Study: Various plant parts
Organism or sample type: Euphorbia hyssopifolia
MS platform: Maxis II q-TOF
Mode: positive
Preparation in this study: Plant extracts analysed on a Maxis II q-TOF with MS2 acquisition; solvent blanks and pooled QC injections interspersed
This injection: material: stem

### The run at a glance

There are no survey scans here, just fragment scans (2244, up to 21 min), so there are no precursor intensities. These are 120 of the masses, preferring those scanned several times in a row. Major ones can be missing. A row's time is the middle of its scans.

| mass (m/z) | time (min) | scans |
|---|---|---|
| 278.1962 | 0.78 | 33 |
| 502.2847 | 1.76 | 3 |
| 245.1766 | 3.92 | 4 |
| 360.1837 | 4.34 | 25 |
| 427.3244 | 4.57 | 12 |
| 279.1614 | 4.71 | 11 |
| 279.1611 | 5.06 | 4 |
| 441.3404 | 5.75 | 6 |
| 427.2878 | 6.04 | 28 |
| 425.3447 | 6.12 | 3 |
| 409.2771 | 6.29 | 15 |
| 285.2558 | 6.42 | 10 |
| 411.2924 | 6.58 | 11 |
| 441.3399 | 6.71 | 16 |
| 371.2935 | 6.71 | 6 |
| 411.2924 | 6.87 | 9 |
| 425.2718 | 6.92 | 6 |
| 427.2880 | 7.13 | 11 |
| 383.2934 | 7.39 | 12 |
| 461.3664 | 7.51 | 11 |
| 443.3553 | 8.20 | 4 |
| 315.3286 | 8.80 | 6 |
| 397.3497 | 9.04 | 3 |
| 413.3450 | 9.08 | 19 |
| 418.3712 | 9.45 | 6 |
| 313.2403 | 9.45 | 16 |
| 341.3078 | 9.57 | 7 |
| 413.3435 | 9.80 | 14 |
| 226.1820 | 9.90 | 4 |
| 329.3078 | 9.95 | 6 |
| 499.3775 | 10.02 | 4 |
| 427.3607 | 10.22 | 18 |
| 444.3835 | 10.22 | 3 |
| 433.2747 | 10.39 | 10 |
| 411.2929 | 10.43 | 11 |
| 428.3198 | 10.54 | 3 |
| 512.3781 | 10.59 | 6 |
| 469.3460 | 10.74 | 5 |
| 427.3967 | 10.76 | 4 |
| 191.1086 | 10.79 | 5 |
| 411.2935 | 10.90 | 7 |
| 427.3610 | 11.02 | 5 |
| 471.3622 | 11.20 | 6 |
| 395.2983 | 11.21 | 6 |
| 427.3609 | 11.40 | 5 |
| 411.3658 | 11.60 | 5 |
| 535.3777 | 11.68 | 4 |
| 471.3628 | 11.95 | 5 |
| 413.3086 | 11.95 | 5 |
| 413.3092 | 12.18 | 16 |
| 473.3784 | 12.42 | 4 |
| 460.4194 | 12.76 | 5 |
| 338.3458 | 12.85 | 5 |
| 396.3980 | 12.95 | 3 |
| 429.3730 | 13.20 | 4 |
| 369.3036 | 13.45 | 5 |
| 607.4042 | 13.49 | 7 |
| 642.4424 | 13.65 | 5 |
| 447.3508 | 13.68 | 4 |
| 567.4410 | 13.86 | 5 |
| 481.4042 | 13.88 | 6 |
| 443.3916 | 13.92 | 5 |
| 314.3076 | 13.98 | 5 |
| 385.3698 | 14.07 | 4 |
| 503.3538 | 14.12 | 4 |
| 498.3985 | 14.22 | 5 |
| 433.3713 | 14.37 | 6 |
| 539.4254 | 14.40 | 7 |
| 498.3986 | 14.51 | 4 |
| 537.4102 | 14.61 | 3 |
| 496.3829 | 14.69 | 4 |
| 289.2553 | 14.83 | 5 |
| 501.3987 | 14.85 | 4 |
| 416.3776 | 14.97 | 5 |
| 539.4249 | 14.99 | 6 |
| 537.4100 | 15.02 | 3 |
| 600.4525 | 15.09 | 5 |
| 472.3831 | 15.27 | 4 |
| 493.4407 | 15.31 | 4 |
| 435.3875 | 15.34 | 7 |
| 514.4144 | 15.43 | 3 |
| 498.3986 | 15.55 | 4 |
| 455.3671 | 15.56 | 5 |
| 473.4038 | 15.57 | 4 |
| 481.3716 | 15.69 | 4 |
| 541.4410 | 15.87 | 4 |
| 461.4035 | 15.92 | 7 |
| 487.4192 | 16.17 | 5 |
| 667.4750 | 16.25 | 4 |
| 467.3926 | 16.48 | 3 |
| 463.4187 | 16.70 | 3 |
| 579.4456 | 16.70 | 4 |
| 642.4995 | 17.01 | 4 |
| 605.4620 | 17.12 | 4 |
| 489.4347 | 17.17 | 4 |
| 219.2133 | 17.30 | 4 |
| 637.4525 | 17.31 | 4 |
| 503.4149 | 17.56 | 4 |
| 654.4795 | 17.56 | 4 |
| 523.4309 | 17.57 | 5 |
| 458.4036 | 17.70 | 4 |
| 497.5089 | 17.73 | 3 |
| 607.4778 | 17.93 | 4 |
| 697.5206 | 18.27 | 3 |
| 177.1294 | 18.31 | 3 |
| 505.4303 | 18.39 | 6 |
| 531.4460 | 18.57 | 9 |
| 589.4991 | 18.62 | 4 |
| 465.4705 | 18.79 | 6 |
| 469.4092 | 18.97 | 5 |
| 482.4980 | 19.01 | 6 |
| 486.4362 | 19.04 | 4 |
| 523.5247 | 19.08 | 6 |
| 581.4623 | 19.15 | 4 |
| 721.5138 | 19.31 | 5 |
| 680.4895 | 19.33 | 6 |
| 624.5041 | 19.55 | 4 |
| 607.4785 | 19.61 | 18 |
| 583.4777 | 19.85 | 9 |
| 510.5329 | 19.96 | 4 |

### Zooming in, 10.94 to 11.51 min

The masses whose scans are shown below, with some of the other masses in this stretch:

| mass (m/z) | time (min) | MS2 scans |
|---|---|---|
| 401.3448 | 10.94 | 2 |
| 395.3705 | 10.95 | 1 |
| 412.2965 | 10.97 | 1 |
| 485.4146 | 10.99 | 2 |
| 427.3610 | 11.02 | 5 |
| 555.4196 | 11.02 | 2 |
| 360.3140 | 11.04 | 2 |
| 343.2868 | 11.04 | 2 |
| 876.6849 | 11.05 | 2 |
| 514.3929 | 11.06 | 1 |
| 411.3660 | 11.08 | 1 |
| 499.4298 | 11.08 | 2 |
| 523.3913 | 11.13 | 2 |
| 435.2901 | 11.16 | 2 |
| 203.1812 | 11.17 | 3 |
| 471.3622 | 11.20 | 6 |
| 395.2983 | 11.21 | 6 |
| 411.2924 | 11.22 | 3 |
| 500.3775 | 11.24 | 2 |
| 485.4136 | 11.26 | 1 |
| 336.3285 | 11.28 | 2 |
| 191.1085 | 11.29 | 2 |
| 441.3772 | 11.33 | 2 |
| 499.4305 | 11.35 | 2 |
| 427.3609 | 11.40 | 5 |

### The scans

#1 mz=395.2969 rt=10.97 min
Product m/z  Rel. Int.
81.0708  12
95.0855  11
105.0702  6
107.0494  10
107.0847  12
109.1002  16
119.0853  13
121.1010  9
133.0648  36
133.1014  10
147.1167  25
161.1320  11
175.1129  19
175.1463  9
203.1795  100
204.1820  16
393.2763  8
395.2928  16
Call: Best ion formula, uncertain: C27H39O2+. Estimated probability 0.53.
Fragment ions:
395.2928 C27H39O2+ (precursor)
203.1795 C15H23+
175.1129 C12H15O+
161.1320 C12H17+
133.1014 C10H13+
133.0648 C9H9O+
119.0853 C9H11+
107.0847 C8H11+
107.0494 C7H7O+
105.0702 C8H9+
95.0855 C7H11+
81.0708 C6H9+

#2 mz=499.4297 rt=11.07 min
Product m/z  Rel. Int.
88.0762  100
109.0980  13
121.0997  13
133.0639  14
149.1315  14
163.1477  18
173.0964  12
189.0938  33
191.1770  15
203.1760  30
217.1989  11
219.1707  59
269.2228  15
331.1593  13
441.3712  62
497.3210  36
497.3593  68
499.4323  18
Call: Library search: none. Formula: undetermined. Low-mass fragments fit 163.1477 C12H19+, 88.0762 C4H10NO+.

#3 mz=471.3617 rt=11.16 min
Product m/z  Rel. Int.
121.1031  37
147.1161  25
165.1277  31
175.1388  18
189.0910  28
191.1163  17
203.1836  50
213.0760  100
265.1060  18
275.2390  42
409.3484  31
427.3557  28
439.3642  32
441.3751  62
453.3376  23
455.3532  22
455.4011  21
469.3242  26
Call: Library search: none. Formula: undetermined. Low-mass fragments fit 165.1277 C11H17O+.

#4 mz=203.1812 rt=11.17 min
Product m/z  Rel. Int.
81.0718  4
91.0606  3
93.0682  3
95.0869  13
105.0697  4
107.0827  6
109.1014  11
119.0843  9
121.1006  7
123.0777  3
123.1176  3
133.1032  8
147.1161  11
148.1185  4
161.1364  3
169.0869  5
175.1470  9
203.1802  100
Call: Ion formula C15H23+; adduct and structure open. This scan alone may not settle the call.

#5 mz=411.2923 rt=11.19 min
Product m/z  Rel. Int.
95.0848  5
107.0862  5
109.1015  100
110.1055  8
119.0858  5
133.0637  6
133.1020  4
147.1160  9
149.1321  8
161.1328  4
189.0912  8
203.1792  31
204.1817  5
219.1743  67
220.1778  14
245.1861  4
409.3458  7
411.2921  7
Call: Best ion formula, uncertain: C27H39O3+. Estimated probability 0.82.
Fragment ions:
411.2921 C27H39O3+ (precursor)
219.1743 C15H23O+
203.1792 C15H23+
189.0912 C12H13O2+
133.1020 C10H13+
119.0858 C9H11+
109.1015 C8H13+
107.0862 C8H11+
95.0848 C7H11+

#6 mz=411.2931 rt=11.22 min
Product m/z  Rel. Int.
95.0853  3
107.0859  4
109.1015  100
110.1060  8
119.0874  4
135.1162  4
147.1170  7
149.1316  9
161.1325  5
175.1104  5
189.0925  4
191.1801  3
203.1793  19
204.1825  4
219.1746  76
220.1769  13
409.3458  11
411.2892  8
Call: Best ion formula, uncertain: C27H39O3+. Estimated probability 0.82.
Fragment ions:
411.2892 C27H39O3+ (precursor)
219.1746 C15H23O+
203.1793 C15H23+
161.1325 C12H17+
135.1162 C10H15+
109.1015 C8H13+

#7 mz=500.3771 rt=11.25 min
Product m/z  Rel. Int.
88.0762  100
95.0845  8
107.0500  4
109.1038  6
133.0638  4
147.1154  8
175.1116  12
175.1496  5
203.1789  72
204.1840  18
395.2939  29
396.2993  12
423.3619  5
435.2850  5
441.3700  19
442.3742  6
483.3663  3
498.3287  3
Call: Best ion formula, uncertain: C31H50NO4+. Estimated probability 0.65.
Fragment ions:
423.3619 C30H47O+ loss of CH3NO3
395.2939 C27H39O2+
203.1789 C15H23+
175.1116 C12H15O+
88.0762 C4H10NO+

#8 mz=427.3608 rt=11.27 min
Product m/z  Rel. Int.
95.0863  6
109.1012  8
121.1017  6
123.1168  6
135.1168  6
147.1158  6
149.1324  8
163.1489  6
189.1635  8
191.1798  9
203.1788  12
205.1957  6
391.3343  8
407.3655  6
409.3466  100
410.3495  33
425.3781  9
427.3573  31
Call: Ion C29H47O2+, likely [M+H]+ of C29H46O2; structure open. Estimated probability 0.83.
Fragment ions:
427.3573 C29H47O2+ (precursor)
409.3466 C29H45O+ loss of H2O
205.1957 C15H25+
203.1788 C15H23+
191.1798 C14H23+
189.1635 C14H21+
163.1489 C12H19+
135.1168 C10H15+
123.1168 C9H15+
109.1012 C8H13+
95.0863 C7H11+

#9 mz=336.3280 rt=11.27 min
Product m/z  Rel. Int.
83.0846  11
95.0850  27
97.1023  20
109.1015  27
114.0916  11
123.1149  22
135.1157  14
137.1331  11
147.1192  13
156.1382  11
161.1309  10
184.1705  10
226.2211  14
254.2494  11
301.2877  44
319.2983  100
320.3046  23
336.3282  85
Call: Ion formula C22H42NO+; adduct and structure open.

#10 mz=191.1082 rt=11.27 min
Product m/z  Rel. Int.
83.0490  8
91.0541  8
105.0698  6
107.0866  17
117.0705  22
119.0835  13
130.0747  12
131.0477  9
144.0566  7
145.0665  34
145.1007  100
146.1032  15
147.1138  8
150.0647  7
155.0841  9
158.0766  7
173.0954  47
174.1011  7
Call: Ion formula C12H15O2+; adduct and structure open. May be an in-source fragment. Estimated probability 0.94.
Fragment ions:
173.0954 C12H13O+ loss of H2O
145.1007 C11H13+ loss of CH2O2
117.0705 C9H9+ loss of C3H6O2
107.0866 C8H11+ loss of C4H4O2
105.0698 C8H9+ loss of C4H6O2
91.0541 C7H7+
83.0490 C5H7O+

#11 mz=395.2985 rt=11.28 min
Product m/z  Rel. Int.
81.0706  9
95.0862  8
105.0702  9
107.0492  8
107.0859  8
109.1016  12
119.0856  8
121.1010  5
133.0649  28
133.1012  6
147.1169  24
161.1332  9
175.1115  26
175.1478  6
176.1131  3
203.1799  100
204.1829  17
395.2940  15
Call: Best ion formula, uncertain: C27H39O2+. Estimated probability 0.53.
Fragment ions:
395.2940 C27H39O2+ (precursor)
203.1799 C15H23+
175.1478 C13H19+
175.1115 C12H15O+
161.1332 C12H17+
133.1012 C10H13+
133.0649 C9H9O+
119.0856 C9H11+
109.1016 C8H13+
107.0859 C8H11+
107.0492 C7H7O+
105.0702 C8H9+
95.0862 C7H11+
81.0706 C6H9+

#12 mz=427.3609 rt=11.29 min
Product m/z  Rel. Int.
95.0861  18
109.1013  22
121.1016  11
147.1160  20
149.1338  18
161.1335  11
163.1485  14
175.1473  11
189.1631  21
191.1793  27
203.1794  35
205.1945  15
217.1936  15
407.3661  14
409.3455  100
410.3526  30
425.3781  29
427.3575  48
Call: Ion C29H47O2+, likely [M+H]+ of C29H46O2; structure open. Estimated probability 0.83.
Fragment ions:
427.3575 C29H47O2+ (precursor)
409.3455 C29H45O+ loss of H2O
205.1945 C15H25+
203.1794 C15H23+
191.1793 C14H23+
189.1631 C14H21+
163.1485 C12H19+
161.1335 C12H17+
109.1013 C8H13+
95.0861 C7H11+

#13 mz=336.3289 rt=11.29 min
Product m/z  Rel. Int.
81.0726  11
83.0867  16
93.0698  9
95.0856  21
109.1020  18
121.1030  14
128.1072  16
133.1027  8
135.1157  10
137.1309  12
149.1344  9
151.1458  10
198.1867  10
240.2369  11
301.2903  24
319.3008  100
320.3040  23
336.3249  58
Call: Tentatively the lipid FA 22:2 amide (C22H41NO, [M+H]+). Estimated probability 0.68.
Fragment ions:
336.3249 C22H42NO+ (precursor)
319.3008 C22H39O+ loss of NH3
301.2903 C22H37+ loss of H2O + NH3
128.1072 C7H14NO+
109.1020 C8H13+
95.0856 C7H11+
93.0698 C7H9+

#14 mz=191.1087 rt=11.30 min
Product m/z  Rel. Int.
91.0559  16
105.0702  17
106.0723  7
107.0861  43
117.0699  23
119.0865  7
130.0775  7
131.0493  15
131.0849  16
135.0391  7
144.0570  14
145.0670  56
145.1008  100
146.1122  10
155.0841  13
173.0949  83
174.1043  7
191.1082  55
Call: Ion C12H15O2+, likely [M+H]+ of C12H14O2; structure open. Estimated probability 0.82.
Possible structures for C12H14O2 [M+H]+ (probability):
CCC=Cc1oc(O)c2c1CCC=C2 (12%)
something else (88%)
Fragment ions:
191.1082 C12H15O2+ (precursor)
145.1008 C11H13+ loss of CH2O2
144.0570 C10H8O+•
131.0849 C10H11+ loss of C2H4O2
131.0493 C9H7O+ loss of C3H8O
119.0865 C9H11+ loss of C3H4O2
117.0699 C9H9+ loss of C3H6O2
107.0861 C8H11+ loss of C4H4O2
105.0702 C8H9+ loss of C4H6O2

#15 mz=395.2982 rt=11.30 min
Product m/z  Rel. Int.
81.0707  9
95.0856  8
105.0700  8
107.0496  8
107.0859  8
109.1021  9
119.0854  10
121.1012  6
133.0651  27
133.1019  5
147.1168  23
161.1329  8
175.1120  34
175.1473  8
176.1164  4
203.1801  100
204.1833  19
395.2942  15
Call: Best ion formula, uncertain: C27H39O2+. Estimated probability 0.53.
Fragment ions:
395.2942 C27H39O2+ (precursor)
203.1801 C15H23+
175.1120 C12H15O+
161.1329 C12H17+
133.1019 C10H13+
133.0651 C9H9O+
119.0854 C9H11+
109.1021 C8H13+
107.0859 C8H11+
107.0496 C7H7O+
105.0700 C8H9+
95.0856 C7H11+
81.0707 C6H9+

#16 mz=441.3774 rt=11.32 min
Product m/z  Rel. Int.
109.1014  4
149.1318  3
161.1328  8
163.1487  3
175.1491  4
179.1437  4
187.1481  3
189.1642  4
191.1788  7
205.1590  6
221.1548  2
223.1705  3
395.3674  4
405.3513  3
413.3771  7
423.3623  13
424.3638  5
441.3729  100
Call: Ion formula C30H49O2+; adduct and structure open. Estimated probability 1.00. Class: Prenol lipids.
Fragment ions:
441.3729 C30H49O2+ (precursor)
423.3623 C30H47O+ loss of H2O
413.3771 C29H49O+ loss of CO
405.3513 C30H45+ loss of 2 H2O
395.3674 C29H47+ loss of CH2O2
223.1705 C14H23O2+
221.1548 C14H21O2+
205.1590 C14H21O+
191.1788 C14H23+
189.1642 C14H21+
187.1481 C14H19+
179.1437 C12H19O+
175.1491 C13H19+
163.1487 C12H19+
161.1328 C12H17+
109.1014 C8H13+

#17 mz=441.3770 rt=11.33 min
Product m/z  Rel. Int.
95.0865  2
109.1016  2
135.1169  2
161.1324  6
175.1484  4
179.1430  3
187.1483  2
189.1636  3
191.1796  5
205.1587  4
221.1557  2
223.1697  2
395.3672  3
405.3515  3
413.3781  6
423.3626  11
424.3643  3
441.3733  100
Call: Ion formula C30H49O2+; adduct and structure open. Estimated probability 1.00. Class: Prenol lipids.
Fragment ions:
441.3733 C30H49O2+ (precursor)
423.3626 C30H47O+ loss of H2O
413.3781 C29H49O+ loss of CO
405.3515 C30H45+ loss of 2 H2O
395.3672 C29H47+ loss of CH2O2
223.1697 C14H23O2+
205.1587 C14H21O+
191.1796 C14H23+
189.1636 C14H21+
187.1483 C14H19+
179.1430 C12H19O+
175.1484 C13H19+
161.1324 C12H17+
135.1169 C10H15+
109.1016 C8H13+
95.0865 C7H11+

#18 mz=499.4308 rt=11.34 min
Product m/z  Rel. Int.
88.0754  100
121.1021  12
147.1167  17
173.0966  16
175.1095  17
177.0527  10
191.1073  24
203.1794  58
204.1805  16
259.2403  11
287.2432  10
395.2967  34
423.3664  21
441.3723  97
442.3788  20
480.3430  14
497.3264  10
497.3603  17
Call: Best ion formula, uncertain: C32H55N2O2+. This ion alone may not settle the call. Estimated probability 0.53.
Fragment ions:
441.3723 C30H49O2+ loss of C2H6N2
203.1794 C15H23+
191.1073 C12H15O2+
173.0966 C12H13O+
88.0754 C4H10NO+

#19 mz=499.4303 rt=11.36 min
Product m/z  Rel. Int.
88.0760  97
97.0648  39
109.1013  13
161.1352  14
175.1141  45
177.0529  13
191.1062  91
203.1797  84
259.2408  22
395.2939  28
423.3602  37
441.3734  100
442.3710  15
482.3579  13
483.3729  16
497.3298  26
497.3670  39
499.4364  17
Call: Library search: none. Ranked ion formulas (unconfirmed): C32H55N2O2+ 0.36. Low-mass fragments fit 109.1013 C8H13+, 97.0648 C6H9O+, 88.0760 C4H10NO+.

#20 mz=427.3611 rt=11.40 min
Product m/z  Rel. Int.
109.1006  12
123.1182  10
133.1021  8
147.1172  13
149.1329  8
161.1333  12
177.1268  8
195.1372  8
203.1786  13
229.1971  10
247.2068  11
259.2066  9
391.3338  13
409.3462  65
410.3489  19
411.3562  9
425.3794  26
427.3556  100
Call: Ion C29H47O2+, likely [M+H]+ of C29H46O2; structure open. Estimated probability 0.82.
Fragment ions:
427.3556 C29H47O2+ (precursor)
409.3462 C29H45O+ loss of H2O
259.2066 C18H27O+
247.2068 C17H27O+
177.1268 C12H17O+
161.1333 C12H17+
133.1021 C10H13+
109.1006 C8H13+

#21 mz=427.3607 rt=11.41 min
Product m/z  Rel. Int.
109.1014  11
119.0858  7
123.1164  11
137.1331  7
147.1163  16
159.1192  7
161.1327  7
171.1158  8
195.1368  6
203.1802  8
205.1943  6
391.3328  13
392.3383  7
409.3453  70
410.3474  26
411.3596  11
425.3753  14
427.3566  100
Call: Ion formula C29H47O2+; adduct and structure open. This scan alone may not settle the call. Estimated probability 0.98.
Fragment ions:
427.3566 C29H47O2+ (precursor)
409.3453 C29H45O+ loss of H2O
203.1802 C15H23+
161.1327 C12H17+
137.1331 C10H17+
123.1164 C9H15+
119.0858 C9H11+
109.1014 C8H13+

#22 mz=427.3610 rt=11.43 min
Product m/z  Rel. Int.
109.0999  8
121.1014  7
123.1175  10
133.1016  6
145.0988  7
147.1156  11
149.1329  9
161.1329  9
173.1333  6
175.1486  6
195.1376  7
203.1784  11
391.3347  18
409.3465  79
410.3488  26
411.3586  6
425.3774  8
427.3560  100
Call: Ion formula C29H47O2+; adduct and structure open. Estimated probability 1.00.
Possible structures for C29H46O2 [M+H]+ (probability):
C=C(C)C1CCC2(C)C1CCC1(C)C2CCC2C3(C)CCC(O)C(=C)C3C(O)CC21C (7%)
CC(CC=CC(C)(C)O)C1CCC2C3C=CC45OCC3(CCC12C)C4CCCC5(C)C (3%)
something else (90%)
Fragment ions:
427.3560 C29H47O2+ (precursor)
409.3465 C29H45O+ loss of H2O
391.3347 C29H43+ loss of 2 H2O
195.1376 C12H19O2+
175.1486 C13H19+
173.1333 C13H17+
161.1329 C12H17+
133.1016 C10H13+
123.1175 C9H15+

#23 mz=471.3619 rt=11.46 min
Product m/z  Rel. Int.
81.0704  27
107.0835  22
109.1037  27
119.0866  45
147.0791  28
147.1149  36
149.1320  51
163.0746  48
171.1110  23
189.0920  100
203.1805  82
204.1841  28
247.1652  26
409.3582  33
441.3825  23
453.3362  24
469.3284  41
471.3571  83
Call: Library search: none. Formula: undetermined. Low-mass fragments fit 81.0704 C6H9+.

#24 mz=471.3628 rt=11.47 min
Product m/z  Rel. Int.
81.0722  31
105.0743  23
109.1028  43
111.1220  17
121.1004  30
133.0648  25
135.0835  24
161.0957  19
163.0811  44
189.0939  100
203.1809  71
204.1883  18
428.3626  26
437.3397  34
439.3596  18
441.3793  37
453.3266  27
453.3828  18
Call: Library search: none. Formula: undetermined.

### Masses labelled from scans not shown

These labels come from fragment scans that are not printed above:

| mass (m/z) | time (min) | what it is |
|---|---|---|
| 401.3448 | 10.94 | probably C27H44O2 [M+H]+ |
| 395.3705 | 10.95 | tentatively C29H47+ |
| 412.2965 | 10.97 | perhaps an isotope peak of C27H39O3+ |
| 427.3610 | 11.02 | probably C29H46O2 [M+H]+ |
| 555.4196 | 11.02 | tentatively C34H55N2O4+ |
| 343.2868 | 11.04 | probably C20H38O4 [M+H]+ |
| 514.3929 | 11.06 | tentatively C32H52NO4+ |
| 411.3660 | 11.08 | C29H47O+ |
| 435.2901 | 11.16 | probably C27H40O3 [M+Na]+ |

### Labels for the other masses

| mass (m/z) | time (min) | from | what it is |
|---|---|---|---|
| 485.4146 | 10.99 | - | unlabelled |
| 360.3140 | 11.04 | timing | probably [M+NH4]+ of the molecule that gives 343.2868 (C20H38O4) |
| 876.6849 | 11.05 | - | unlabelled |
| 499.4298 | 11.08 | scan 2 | unlabelled |
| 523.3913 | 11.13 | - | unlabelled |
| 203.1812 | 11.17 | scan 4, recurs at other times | probably C15H23+ (perhaps background, or a peak's tail) |
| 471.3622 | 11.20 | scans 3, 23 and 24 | unlabelled |
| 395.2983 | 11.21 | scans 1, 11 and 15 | tentatively C27H39O2+ |
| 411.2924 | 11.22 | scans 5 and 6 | tentatively C27H39O3+ |
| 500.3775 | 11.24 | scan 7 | tentatively C31H50NO4+ |
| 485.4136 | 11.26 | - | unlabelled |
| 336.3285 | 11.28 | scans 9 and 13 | tentatively FA 22:2 amide, C22H41NO [M+H]+, usually a lab contaminant |
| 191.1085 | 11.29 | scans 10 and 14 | probably C12H14O2 [M+H]+ |
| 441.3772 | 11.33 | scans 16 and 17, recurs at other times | C30H49O2+ (perhaps background, or a peak's tail) |
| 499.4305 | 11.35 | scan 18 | tentatively C32H55N2O2+ |
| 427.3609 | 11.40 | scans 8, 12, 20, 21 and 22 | probably C29H46O2 [M+H]+ |

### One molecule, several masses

- At 11.04 min, 2 masses probably come from one molecule, C20H38O4: 343.2868 [M+H]+ and 360.3140 [M+NH4]+.